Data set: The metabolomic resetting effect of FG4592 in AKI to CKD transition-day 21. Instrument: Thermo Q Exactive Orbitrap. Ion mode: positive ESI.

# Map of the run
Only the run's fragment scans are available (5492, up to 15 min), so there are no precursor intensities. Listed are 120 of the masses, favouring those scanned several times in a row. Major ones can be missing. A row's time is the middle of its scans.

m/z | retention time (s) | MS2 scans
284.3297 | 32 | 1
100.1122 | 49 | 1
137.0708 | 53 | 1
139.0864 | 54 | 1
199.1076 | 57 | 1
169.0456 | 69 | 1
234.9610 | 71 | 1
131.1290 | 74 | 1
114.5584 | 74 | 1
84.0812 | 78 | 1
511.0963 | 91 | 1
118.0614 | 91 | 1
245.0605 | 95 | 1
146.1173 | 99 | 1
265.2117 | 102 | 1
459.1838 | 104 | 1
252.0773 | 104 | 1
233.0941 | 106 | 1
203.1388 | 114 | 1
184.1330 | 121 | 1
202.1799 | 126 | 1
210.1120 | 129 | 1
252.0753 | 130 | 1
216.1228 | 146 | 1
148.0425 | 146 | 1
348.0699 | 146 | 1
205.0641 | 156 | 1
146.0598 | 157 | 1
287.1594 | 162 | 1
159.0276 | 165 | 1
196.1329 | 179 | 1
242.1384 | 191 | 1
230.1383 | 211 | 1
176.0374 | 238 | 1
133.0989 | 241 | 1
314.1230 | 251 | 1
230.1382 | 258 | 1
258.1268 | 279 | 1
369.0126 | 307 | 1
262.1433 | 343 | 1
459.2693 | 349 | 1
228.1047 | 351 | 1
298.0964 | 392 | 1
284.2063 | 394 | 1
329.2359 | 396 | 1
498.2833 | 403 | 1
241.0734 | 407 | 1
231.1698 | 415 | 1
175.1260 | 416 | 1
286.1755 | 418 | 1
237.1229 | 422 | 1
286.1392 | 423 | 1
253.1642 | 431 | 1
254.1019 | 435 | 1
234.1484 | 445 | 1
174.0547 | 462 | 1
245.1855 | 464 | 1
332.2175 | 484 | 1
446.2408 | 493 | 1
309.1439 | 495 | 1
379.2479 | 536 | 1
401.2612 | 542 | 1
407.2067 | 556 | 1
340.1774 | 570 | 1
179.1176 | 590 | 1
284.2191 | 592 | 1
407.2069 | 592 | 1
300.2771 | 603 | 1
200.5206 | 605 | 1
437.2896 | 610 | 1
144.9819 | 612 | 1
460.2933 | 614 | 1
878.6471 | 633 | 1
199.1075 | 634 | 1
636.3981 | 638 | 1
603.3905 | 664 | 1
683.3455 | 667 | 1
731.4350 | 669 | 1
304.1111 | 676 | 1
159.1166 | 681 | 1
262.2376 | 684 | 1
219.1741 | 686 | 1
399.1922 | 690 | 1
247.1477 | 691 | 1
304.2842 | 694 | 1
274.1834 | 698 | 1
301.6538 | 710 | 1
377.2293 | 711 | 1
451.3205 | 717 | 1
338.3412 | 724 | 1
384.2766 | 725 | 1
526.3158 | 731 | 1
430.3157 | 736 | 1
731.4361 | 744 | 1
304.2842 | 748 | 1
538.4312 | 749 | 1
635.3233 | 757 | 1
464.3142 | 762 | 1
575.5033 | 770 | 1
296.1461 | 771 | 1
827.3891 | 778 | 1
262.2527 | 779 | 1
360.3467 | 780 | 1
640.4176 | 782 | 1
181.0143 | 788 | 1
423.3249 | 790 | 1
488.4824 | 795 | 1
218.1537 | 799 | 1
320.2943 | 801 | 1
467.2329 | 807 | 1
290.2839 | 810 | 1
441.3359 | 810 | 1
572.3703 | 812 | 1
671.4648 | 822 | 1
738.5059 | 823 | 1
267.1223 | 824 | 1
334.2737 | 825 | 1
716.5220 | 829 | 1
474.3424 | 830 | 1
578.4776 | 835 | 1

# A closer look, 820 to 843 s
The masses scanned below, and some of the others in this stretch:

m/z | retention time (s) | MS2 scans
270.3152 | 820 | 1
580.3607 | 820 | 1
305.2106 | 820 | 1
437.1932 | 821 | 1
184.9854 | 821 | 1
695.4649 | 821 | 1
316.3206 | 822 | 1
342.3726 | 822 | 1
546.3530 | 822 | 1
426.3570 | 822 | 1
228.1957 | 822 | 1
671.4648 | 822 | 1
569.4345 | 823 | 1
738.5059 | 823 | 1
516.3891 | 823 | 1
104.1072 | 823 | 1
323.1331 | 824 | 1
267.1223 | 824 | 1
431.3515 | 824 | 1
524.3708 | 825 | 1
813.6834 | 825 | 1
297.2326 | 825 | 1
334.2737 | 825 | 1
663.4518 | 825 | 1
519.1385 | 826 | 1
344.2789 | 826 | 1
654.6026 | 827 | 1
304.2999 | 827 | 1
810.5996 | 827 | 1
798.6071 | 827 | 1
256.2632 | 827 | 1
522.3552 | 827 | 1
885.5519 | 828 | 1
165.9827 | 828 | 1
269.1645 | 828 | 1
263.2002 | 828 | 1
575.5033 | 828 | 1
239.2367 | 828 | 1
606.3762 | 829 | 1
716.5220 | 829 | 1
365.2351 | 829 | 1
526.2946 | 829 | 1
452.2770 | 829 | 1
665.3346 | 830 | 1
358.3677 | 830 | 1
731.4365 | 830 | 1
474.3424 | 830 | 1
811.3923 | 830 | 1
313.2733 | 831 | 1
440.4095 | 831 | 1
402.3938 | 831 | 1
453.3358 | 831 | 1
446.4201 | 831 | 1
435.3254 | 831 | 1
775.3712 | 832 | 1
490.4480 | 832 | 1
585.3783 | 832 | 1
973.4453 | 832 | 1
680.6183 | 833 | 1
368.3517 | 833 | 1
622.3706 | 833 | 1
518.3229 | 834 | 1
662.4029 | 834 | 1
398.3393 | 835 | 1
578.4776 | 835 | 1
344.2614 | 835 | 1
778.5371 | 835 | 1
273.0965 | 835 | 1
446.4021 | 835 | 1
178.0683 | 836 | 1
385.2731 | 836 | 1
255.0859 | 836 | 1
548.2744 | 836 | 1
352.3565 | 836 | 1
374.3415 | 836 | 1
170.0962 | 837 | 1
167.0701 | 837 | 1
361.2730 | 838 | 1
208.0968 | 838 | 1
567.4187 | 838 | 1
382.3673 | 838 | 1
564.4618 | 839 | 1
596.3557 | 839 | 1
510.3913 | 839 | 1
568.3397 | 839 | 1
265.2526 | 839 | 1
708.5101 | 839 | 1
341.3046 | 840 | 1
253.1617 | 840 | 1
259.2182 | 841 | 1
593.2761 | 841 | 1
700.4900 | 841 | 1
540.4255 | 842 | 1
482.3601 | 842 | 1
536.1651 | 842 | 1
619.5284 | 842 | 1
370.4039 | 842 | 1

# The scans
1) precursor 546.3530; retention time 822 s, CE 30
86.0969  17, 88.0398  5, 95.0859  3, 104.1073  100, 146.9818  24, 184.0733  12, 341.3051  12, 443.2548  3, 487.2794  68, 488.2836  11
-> LPC 18:0, C26H54NO7P, [M+Na]+ (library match). The spectrum gives chain length, not branching or attachment site.
Assigned peaks: 487.2794 = C23H45NaO7P+ | 341.3051 = C21H41O3+ | 146.9818 = C2H5NaO4P+ | 104.1073 = C5H14NO+ | 86.0969 = C5H12N+

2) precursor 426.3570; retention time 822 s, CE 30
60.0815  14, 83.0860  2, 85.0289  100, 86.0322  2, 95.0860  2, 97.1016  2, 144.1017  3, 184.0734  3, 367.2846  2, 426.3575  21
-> Ion formula C25H48NO4+; adduct and structure open. Likely class: Fatty Acyls.
Assigned peaks: 426.3575 = precursor | 85.0289 = C4H5O2+ | 60.0815 = C3H10N+

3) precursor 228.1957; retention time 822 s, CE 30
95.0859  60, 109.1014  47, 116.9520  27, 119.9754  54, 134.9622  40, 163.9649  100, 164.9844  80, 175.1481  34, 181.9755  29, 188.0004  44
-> Best ion formula, uncertain: C13H26NO2+. This spectrum alone may not be enough to confirm it. Much of the strong signal is not assigned to this ion. The spectrum may be mixed.

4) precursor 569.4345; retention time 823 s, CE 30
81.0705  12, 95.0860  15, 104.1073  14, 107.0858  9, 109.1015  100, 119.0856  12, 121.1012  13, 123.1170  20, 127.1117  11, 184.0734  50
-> Ranked ion formulas (unconfirmed): C32H61N2O4S+ 0.14. Small ions: 127.1117 C8H15O+, 123.1170 C9H15+, 121.1012 C9H13+, 119.0856 C9H11+, 109.1015 C8H13+, 107.0858 C8H11+, 104.1073 C5H14NO+, 95.0860 C7H11+, 81.0705 C6H9+.

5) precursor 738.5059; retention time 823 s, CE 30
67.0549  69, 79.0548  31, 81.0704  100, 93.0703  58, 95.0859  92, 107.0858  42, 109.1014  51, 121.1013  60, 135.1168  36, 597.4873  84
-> Ion formula C41H73NO8P+; adduct and structure open.
Assigned peaks: 135.1168 = C10H15+ | 121.1013 = C9H13+ | 109.1014 = C8H13+ | 107.0858 = C8H11+ | 95.0859 = C7H11+ | 93.0703 = C7H9+ | 81.0704 = C6H9+ | 79.0548 = C6H7+ | 67.0549 = C5H7+

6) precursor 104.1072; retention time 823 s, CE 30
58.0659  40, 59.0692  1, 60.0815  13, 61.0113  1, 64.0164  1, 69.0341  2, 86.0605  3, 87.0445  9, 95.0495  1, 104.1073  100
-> Ion formula C5H14NO+; adduct and structure open. Likely class: Organonitrogen compounds. May be an in-source fragment.
Assigned peaks: 104.1073 = precursor | 60.0815 = C3H10N+ | 58.0659 = C3H8N+

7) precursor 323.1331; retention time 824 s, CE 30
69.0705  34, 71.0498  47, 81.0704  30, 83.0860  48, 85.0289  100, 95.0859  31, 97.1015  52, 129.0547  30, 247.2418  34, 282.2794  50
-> Best ion formula, uncertain: C13H23O9+.
Assigned peaks: 129.0547 = C6H9O3+ | 97.1015 = C7H13+ | 95.0859 = C7H11+ | 85.0289 = C4H5O2+ | 83.0860 = C6H11+ | 81.0704 = C6H9+ | 71.0498 = C4H7O+ | 69.0705 = C5H9+

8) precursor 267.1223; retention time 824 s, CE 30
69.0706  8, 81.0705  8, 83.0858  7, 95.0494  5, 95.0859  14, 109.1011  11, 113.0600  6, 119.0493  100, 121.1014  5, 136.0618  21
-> Likely formula C14H18O5 ([M+H]+, ion C14H19O5+).
Assigned peaks: 121.1014 = C9H13+ | 119.0493 = C8H7O+ | 113.0600 = C6H9O2+ | 109.1011 = C8H13+ | 95.0859 = C7H11+ | 95.0494 = C6H7O+ | 83.0858 = C6H11+ | 81.0705 = C6H9+ | 69.0706 = C5H9+

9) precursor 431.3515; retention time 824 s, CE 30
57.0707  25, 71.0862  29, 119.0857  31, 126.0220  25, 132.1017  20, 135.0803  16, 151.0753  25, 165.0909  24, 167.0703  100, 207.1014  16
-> Best ion formula, uncertain: C28H47O3+.
Assigned peaks: 207.1014 = C12H15O3+ | 167.0703 = C9H11O3+ | 165.0909 = C10H13O2+ | 151.0753 = C9H11O2+ | 135.0803 = C9H11O+ | 119.0857 = C9H11+ | 71.0862 = C5H11+ | 57.0707 = C4H9+
Chance of each structure for C28H46O3 [M+H]+: CC(=CCC1=C(O)C(C)=C(C)C(=O)C1=O)CCCC(C)CCCC(C)CCCC(C)C (14%) | CC1=C(C)C2=C(CCC(C)(CCCC(C)CCCC(C)CCCC(C)C)O2)C(=O)C1=O (13%) | something else (73%)

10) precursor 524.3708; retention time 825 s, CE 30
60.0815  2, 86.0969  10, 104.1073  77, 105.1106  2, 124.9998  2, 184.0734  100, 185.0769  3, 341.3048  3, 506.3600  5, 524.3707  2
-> Elutes with scan 1, and the two masses fit one molecule, C26H54NO7P, as [M+Na]+ there and [M+H]+ here. lysophosphatidylcholine; LPC 18:0; C26H54NO7P; [M+H]+.
Assigned peaks: 524.3707 = precursor | 506.3600 = C26H53NO6P+ | 184.0734 = C5H15NO4P+ | 104.1073 = C5H14NO+ | 86.0969 = C5H12N+

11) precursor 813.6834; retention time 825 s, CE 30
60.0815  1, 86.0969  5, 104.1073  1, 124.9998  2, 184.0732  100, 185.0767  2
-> SM 42:2;O2, C47H93N2O6P, [M+H]+; sphingomyelin by its class-specific fragments. Sum composition; the individual chains are not resolved.
Assigned peaks: 184.0732 = C5H15NO4P+ | 86.0969 = C5H12N+

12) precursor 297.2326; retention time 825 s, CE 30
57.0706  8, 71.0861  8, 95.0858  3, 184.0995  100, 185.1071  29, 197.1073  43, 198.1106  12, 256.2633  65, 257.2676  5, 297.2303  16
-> Likely formula C20H28N2 ([M+H]+, ion C20H29N2+).
Assigned peaks: 297.2303 = precursor | 197.1073 = C13H13N2+ | 185.1071 = C12H13N2+ | 184.0995 = C12H12N2+• | 71.0861 = C5H11+ | 57.0706 = C4H9+

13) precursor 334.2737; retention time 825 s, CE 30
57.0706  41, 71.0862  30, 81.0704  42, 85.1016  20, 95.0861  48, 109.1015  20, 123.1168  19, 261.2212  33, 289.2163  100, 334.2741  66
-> Likely formula C21H32O2 ([M+NH4]+, ion C21H36NO2+).
Assigned peaks: 334.2741 = precursor | 289.2163 = C19H29O2+ | 261.2212 = C18H29O+ | 123.1168 = C9H15+ | 109.1015 = C8H13+ | 95.0861 = C7H11+ | 85.1016 = C6H13+ | 81.0704 = C6H9+ | 71.0862 = C5H11+ | 57.0706 = C4H9+

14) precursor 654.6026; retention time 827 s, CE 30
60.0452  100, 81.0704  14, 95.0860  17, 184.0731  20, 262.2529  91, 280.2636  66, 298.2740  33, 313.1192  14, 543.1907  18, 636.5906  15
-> Likely formula C40H79NO5 ([M+H]+, ion C40H80NO5+).
Assigned peaks: 298.2740 = C18H36NO2+ | 280.2636 = C18H34NO+ | 262.2529 = C18H32N+ | 95.0860 = C7H11+ | 81.0704 = C6H9+ | 60.0452 = C2H6NO+

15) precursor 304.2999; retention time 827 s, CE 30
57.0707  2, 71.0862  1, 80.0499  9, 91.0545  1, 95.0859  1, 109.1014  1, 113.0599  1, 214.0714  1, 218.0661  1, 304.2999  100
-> Ion formula C21H38N+; adduct and structure open. A better scan would help confirm this.
Assigned peaks: 304.2999 = precursor | 109.1014 = C8H13+ | 95.0859 = C7H11+ | 91.0545 = C7H7+ | 80.0499 = C5H6N+ | 71.0862 = C5H11+ | 57.0707 = C4H9+

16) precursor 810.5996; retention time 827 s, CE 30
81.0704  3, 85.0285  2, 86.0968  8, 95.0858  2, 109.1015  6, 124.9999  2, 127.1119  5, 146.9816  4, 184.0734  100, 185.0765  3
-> Likely formula C46H84NO8P ([M+H]+, ion C46H85NO8P+).
Assigned peaks: 184.0734 = C5H15NO4P+ | 127.1119 = C8H15O+ | 109.1015 = C8H13+ | 86.0968 = C5H12N+

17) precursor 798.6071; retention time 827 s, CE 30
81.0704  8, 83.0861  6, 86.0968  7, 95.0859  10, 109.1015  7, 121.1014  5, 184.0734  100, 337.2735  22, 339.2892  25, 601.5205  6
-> Lipid: MGDG 18:1_18:2 (C45H80O10, [M+NH4]+).
Assigned peaks: 601.5205 = C39H69O4+ | 339.2892 = C21H39O3+ | 337.2735 = C21H37O3+ | 121.1014 = C9H13+ | 109.1015 = C8H13+ | 95.0859 = C7H11+ | 83.0861 = C6H11+ | 81.0704 = C6H9+

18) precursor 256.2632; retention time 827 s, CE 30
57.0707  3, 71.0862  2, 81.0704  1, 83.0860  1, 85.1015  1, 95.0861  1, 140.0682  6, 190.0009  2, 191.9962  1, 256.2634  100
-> Ion formula C16H34NO+; adduct and structure open.
Assigned peaks: 256.2634 = precursor | 95.0861 = C7H11+ | 85.1015 = C6H13+ | 83.0860 = C6H11+ | 81.0704 = C6H9+ | 71.0862 = C5H11+ | 57.0707 = C4H9+

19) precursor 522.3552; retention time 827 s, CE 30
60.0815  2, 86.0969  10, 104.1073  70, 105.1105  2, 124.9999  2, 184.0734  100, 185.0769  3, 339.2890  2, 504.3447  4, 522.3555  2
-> LPC 18:1, C26H52NO7P, [M+H]+; lysophosphatidylcholine by its class-specific fragments.
Assigned peaks: 522.3555 = precursor | 184.0734 = C5H15NO4P+ | 104.1073 = C5H14NO+ | 86.0969 = C5H12N+

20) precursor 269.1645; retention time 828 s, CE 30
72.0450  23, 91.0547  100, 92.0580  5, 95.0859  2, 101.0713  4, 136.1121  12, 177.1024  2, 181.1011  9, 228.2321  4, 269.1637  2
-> Likely formula C17H20N2O ([M+H]+, ion C17H21N2O+).
Assigned peaks: 269.1637 = precursor | 181.1011 = C14H13+ | 136.1121 = C9H14N+ | 91.0547 = C7H7+ | 72.0450 = C3H6NO+
Chance of each structure for C17H20N2O [M+H]+: 1,1-dibenzyl-3,3-dimethylurea, CN(C)C(=O)N(Cc1ccccc1)Cc1ccccc1 (48%) | something else (52%)

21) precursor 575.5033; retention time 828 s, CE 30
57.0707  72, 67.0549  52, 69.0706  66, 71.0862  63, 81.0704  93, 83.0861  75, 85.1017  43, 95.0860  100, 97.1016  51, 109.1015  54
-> Ion formula C37H67O4+; adduct and structure open.
Assigned peaks: 109.1015 = C8H13+ | 97.1016 = C7H13+ | 95.0860 = C7H11+ | 85.1017 = C6H13+ | 83.0861 = C6H11+ | 81.0704 = C6H9+ | 71.0862 = C5H11+ | 69.0706 = C5H9+ | 67.0549 = C5H7+ | 57.0707 = C4H9+

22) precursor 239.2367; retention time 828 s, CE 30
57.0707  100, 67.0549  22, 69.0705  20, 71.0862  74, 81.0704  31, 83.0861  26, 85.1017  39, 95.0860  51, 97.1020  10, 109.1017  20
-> Ion formula C16H31O+; adduct and structure open.
Assigned peaks: 109.1017 = C8H13+ | 97.1020 = C7H13+ | 95.0860 = C7H11+ | 85.1017 = C6H13+ | 83.0861 = C6H11+ | 81.0704 = C6H9+ | 71.0862 = C5H11+ | 69.0705 = C5H9+ | 67.0549 = C5H7+ | 57.0707 = C4H9+

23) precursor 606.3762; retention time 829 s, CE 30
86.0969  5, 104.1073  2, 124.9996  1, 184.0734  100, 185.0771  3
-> A weak lead: PC 22:2;O, C30H56NO9P, [M+H]+.
Assigned peaks: 184.0734 = C5H15NO4P+ | 86.0969 = C5H12N+

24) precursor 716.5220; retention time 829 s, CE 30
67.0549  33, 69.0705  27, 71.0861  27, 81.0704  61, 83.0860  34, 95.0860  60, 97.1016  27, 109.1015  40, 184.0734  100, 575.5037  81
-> Ion formula C39H75NO8P+; adduct and structure open.
Assigned peaks: 575.5037 = C37H67O4+ | 184.0734 = C5H15NO4P+ | 109.1015 = C8H13+ | 97.1016 = C7H13+ | 95.0860 = C7H11+ | 83.0860 = C6H11+ | 81.0704 = C6H9+ | 71.0861 = C5H11+ | 69.0705 = C5H9+ | 67.0549 = C5H7+

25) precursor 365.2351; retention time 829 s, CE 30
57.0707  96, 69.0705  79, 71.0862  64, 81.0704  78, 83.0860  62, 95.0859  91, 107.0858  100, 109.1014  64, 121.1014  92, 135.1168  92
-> Small ions: 135.1168 C10H15+, 121.1014 C9H13+, 109.1014 C8H13+, 107.0858 C8H11+, 95.0859 C7H11+, 83.0860 C6H11+, 81.0704 C6H9+, 71.0862 C5H11+, 69.0705 C5H9+.

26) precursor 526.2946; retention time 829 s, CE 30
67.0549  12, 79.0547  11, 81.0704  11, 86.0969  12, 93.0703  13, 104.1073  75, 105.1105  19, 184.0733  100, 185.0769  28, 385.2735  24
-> Ion formula C27H45NO7P+; adduct and structure open.
Assigned peaks: 385.2735 = C25H37O3+ | 184.0733 = C5H15NO4P+ | 104.1073 = C5H14NO+ | 93.0703 = C7H9+ | 86.0969 = C5H12N+ | 81.0704 = C6H9+ | 79.0547 = C6H7+ | 67.0549 = C5H7+

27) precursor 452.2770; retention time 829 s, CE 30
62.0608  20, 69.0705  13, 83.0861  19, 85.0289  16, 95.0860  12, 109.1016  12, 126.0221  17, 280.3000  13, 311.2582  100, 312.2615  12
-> Fragments are those of a lysophosphatidylethanolamine. Mass fits LPE 16:1, C21H42NO7P, as [M+H]+. The chain is known only by its carbons and double bonds.
Assigned peaks: 311.2582 = C19H35O3+ | 280.3000 = C19H38N+ | 109.1016 = C8H13+ | 95.0860 = C7H11+ | 85.0289 = C4H5O2+ | 83.0861 = C6H11+ | 69.0705 = C5H9+ | 62.0608 = C2H8NO+

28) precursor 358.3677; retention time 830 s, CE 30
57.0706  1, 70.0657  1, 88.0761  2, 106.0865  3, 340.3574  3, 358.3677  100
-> Ion formula C22H48NO2+; adduct and structure open.
Assigned peaks: 358.3677 = precursor | 340.3574 = C22H46NO+ | 57.0706 = C4H9+

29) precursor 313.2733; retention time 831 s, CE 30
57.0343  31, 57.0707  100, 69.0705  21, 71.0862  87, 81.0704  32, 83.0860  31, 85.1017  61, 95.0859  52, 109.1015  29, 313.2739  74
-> Lipid MG 16:0 (C19H38O4, [M+H-H2O]+); chains and positions are not fixed.
Assigned peaks: 313.2739 = precursor | 109.1015 = C8H13+ | 95.0859 = C7H11+ | 85.1017 = C6H13+ | 83.0860 = C6H11+ | 81.0704 = C6H9+ | 71.0862 = C5H11+ | 69.0705 = C5H9+ | 57.0707 = C4H9+ | 57.0343 = C3H5O+

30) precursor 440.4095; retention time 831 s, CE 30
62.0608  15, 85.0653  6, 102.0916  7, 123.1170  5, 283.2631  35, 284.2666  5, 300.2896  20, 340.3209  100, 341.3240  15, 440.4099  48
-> Likely formula C27H53NO3 ([M+H]+, ion C27H54NO3+). Likely class: Fatty Acyls.
Assigned peaks: 440.4099 = precursor | 340.3209 = C21H42NO2+ | 300.2896 = C18H38NO2+ | 283.2631 = C18H35O2+ | 123.1170 = C9H15+ | 102.0916 = C5H12NO+ | 85.0653 = C5H9O+ | 62.0608 = C2H8NO+
Chance of each structure for C27H53NO3 [M+H]+: CCCCCCCCCCCCCCCC(=O)OCCN1C(C)(C)CC(O)CC1(C)C (in silico) (20%) | something else (80%)

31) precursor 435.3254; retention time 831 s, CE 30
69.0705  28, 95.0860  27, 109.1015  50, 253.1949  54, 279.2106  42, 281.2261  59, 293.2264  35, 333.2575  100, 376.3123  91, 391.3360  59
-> Best ion formula, uncertain: C30H43O2+.
Assigned peaks: 391.3360 = C29H43+ | 376.3123 = C28H40+• | 333.2575 = C25H33+ | 293.2264 = C22H29+ | 281.2261 = C21H29+ | 279.2106 = C21H27+ | 253.1949 = C19H25+ | 109.1015 = C8H13+ | 95.0860 = C7H11+ | 69.0705 = C5H9+

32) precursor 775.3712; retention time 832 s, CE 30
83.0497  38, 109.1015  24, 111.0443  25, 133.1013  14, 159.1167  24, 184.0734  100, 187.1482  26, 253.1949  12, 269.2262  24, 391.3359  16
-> Small ions: 159.1167 C12H15+, 133.1013 C10H13+, 111.0443 C6H7O2+, 109.1015 C8H13+, 83.0497 C5H7O+.

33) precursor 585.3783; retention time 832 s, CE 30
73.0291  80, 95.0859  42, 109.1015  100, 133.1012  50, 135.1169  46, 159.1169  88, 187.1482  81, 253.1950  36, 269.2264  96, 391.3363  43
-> Best ion formula, uncertain: C35H53O7+.
Assigned peaks: 391.3363 = C29H43+ | 269.2264 = C20H29+ | 253.1950 = C19H25+ | 187.1482 = C14H19+ | 159.1169 = C12H15+ | 135.1169 = C10H15+ | 133.1012 = C10H13+ | 109.1015 = C8H13+ | 95.0859 = C7H11+ | 73.0291 = C3H5O2+

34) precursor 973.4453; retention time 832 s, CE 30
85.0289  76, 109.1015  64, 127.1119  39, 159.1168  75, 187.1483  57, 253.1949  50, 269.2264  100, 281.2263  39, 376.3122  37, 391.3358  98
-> Small ions: 159.1168 C12H15+, 127.1119 C8H15O+, 109.1015 C8H13+, 85.0289 C4H5O2+.

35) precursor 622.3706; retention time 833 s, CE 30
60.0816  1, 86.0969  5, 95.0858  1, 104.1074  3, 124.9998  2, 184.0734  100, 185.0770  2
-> A weak lead: PC 22:2;O2, C30H56NO10P, [M+H]+.
Assigned peaks: 184.0734 = C5H15NO4P+ | 86.0969 = C5H12N+

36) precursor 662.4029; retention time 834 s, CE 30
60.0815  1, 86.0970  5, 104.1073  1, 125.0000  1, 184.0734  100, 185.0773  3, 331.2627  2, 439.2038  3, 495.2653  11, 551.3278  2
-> Best ion formula, uncertain: C33H61NO10P+.
Assigned peaks: 184.0734 = C5H15NO4P+ | 86.0970 = C5H12N+

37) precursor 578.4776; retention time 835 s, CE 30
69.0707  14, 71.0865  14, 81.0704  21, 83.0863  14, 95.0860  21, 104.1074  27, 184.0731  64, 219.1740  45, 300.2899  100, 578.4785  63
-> Small ions: 104.1074 C5H14NO+, 95.0860 C7H11+, 81.0704 C6H9+. Often a marker: 104.1074 (choline); isomers are possible.

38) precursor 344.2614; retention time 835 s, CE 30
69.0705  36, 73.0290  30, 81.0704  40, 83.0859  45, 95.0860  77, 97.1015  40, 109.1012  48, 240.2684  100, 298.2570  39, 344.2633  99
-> Likely formula C19H37NO2S ([M+H]+, ion C19H38NO2S+).
Assigned peaks: 344.2633 = precursor | 298.2570 = C18H36NS+ | 240.2684 = C16H34N+ | 109.1012 = C8H13+ | 97.1015 = C7H13+ | 95.0860 = C7H11+ | 83.0859 = C6H11+ | 81.0704 = C6H9+ | 73.0290 = C3H5O2+ | 69.0705 = C5H9+
Chance of each structure for C19H37NO2S [M+H]+: CCCCCCCCCCCCCCCC1NC(C(=O)O)CS1 (in silico) (21%) | something else (79%)

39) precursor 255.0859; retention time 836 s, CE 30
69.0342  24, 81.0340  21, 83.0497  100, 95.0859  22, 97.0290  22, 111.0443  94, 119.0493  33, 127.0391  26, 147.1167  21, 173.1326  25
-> Ion formula C12H15O6+; adduct and structure open.
Assigned peaks: 127.0391 = C6H7O3+ | 119.0493 = C8H7O+ | 111.0443 = C6H7O2+ | 97.0290 = C5H5O2+ | 95.0859 = C7H11+ | 83.0497 = C5H7O+ | 81.0340 = C5H5O+ | 69.0342 = C4H5O+

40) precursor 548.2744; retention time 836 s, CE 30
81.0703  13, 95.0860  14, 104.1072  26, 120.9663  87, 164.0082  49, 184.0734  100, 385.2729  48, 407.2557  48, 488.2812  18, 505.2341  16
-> Ion formula C27H44NNaO7P+; adduct and structure open.
Assigned peaks: 505.2341 = C25H39NaO7P+ | 407.2557 = C25H36NaO3+ | 164.0082 = C2H8NNaO4P+ | 104.1072 = C5H14NO+ | 95.0860 = C7H11+ | 81.0703 = C6H9+

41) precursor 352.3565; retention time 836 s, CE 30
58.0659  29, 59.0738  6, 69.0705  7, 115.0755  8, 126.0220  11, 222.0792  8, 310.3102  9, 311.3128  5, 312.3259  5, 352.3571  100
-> Best ion formula, uncertain: C23H46NO+.
Assigned peaks: 352.3571 = precursor | 312.3259 = C20H42NO+ | 310.3102 = C20H40NO+ | 69.0705 = C5H9+ | 58.0659 = C3H8N+

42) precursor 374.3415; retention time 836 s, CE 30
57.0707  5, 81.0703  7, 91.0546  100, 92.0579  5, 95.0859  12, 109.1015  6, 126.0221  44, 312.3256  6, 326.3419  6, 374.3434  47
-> Ion formula C25H44NO+; adduct and structure open.
Assigned peaks: 374.3434 = precursor | 109.1015 = C8H13+ | 95.0859 = C7H11+ | 91.0546 = C7H7+ | 81.0703 = C6H9+ | 57.0707 = C4H9+

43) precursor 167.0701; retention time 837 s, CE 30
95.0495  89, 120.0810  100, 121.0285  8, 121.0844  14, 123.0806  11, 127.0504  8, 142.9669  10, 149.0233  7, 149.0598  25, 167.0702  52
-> Precursor loses H2O to 149.0598, CO2 to 123.0806. Small ions: 127.0504 C5H7N2O2+, 123.0806 C8H11O+, 95.0495 C6H7O+.

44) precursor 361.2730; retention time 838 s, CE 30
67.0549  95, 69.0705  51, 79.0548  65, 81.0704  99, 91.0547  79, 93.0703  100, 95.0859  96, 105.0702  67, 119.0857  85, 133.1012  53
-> Ion formula C23H37O3+; adduct and structure open.
Assigned peaks: 133.1012 = C10H13+ | 119.0857 = C9H11+ | 105.0702 = C8H9+ | 95.0859 = C7H11+ | 93.0703 = C7H9+ | 91.0547 = C7H7+ | 81.0704 = C6H9+ | 79.0548 = C6H7+ | 69.0705 = C5H9+ | 67.0549 = C5H7+

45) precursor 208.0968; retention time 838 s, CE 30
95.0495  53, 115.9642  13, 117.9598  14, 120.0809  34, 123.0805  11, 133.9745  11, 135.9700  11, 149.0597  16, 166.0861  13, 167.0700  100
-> Ion formula C11H14NO3+; adduct and structure open.
Assigned peaks: 167.0700 = C9H11O3+ | 166.0861 = C9H12NO2+ | 149.0597 = C9H9O2+ | 123.0805 = C8H11O+ | 120.0809 = C8H10N+ | 95.0495 = C6H7O+

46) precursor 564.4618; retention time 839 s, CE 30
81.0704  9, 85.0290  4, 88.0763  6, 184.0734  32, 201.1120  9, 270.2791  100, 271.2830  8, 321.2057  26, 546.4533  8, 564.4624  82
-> Small ions: 88.0763 C4H10NO+, 81.0704 C6H9+.

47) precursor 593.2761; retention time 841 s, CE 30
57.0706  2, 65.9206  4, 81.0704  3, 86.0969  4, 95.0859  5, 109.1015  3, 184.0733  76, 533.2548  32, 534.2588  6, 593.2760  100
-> Ranked ion formulas (unconfirmed): C33H39F2N4O2S+ 0.12. Small ions: 95.0859 C7H11+, 86.0969 C5H12N+.

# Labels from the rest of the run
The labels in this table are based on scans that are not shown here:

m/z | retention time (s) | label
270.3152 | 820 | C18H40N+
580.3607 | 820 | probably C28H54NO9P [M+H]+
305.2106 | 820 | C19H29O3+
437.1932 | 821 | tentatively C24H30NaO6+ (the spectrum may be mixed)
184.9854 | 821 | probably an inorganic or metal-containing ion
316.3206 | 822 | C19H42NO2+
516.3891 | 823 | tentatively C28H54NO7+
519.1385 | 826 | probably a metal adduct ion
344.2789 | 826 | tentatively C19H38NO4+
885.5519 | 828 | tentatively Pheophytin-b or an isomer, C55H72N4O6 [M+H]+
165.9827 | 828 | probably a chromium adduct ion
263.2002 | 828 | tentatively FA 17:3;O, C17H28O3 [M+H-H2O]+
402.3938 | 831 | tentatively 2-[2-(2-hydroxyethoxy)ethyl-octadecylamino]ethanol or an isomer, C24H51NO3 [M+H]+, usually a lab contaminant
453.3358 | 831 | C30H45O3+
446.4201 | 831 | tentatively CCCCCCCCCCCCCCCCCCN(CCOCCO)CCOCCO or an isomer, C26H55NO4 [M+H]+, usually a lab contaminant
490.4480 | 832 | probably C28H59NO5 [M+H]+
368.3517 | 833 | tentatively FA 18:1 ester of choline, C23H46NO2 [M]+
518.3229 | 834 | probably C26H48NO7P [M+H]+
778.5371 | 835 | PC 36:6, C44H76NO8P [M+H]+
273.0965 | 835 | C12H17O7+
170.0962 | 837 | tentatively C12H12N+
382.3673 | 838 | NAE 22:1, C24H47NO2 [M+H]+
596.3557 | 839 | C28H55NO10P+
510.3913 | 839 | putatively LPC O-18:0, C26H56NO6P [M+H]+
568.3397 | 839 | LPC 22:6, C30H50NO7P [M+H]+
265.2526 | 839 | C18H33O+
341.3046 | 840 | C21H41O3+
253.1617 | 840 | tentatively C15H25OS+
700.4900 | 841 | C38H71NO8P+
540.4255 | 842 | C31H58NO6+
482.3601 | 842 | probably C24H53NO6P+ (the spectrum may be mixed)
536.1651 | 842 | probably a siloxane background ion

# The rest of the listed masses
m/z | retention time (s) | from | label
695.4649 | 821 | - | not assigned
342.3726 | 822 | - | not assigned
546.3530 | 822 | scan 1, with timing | probably [M+Na]+ of the molecule that gives 524.3708 (LPC 18:0)
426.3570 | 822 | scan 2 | C25H48NO4+
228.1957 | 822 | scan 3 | tentatively C13H26NO2+ (the spectrum may be mixed)
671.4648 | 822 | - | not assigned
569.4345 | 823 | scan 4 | not assigned
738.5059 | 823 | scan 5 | C41H73NO8P+
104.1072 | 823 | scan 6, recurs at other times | C5H14NO+ (perhaps background, or a peak's tail)
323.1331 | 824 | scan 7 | tentatively C13H23O9+
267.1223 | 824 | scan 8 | probably C14H18O5 [M+H]+
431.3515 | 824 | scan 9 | tentatively C28H47O3+
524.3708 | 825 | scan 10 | LPC 18:0, C26H54NO7P [M+H]+
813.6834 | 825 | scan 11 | SM 42:2;O2, C47H93N2O6P [M+H]+
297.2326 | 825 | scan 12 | probably C20H28N2 [M+H]+
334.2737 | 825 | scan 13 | probably C21H32O2 [M+NH4]+
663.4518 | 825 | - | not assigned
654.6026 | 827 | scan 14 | probably C40H79NO5 [M+H]+
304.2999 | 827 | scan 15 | probably C21H38N+
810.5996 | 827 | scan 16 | probably C46H84NO8P [M+H]+
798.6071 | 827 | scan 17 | MGDG 18:1_18:2, C45H80O10 [M+NH4]+
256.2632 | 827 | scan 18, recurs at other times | C16H34NO+ (perhaps background, or a peak's tail)
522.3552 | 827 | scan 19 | LPC 18:1, C26H52NO7P [M+H]+
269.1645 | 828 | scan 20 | probably C17H20N2O [M+H]+
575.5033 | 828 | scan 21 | C37H67O4+
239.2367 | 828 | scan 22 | C16H31O+
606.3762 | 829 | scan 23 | tentatively PC 22:2;O, C30H56NO9P [M+H]+
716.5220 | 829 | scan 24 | C39H75NO8P+
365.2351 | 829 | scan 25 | not assigned
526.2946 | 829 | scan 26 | C27H45NO7P+
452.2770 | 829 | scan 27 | LPE 16:1, C21H42NO7P [M+H]+
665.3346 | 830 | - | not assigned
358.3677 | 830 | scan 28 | C22H48NO2+
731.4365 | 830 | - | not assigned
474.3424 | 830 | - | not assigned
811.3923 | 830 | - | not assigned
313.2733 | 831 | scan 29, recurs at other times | MG 16:0, C19H38O4 [M+H-H2O]+ (perhaps background, or a peak's tail)
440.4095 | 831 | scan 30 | probably C27H53NO3 [M+H]+
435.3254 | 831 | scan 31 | tentatively C30H43O2+
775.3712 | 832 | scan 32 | not assigned
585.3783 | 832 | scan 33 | tentatively C35H53O7+
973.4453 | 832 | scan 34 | not assigned
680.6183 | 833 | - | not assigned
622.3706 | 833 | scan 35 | tentatively PC 22:2;O2, C30H56NO10P [M+H]+
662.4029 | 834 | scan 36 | tentatively C33H61NO10P+
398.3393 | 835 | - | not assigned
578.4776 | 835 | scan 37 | not assigned
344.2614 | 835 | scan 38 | probably C19H37NO2S [M+H]+
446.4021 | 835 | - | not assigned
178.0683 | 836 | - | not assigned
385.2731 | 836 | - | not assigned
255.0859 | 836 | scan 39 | C12H15O6+
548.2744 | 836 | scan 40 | C27H44NNaO7P+
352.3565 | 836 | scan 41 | tentatively C23H46NO+
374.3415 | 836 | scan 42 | C25H44NO+
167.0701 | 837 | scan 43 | not assigned
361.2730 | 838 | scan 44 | C23H37O3+
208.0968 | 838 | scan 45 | C11H14NO3+
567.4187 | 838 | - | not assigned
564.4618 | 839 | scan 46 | not assigned
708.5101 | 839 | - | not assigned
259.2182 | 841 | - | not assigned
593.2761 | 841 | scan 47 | not assigned
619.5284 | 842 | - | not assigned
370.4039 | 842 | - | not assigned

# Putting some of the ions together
- At 825 s, 2 masses probably come from one molecule, LPC 18:0 (C26H54NO7P): 524.3708 [M+H]+ and 546.3530 [M+Na]+.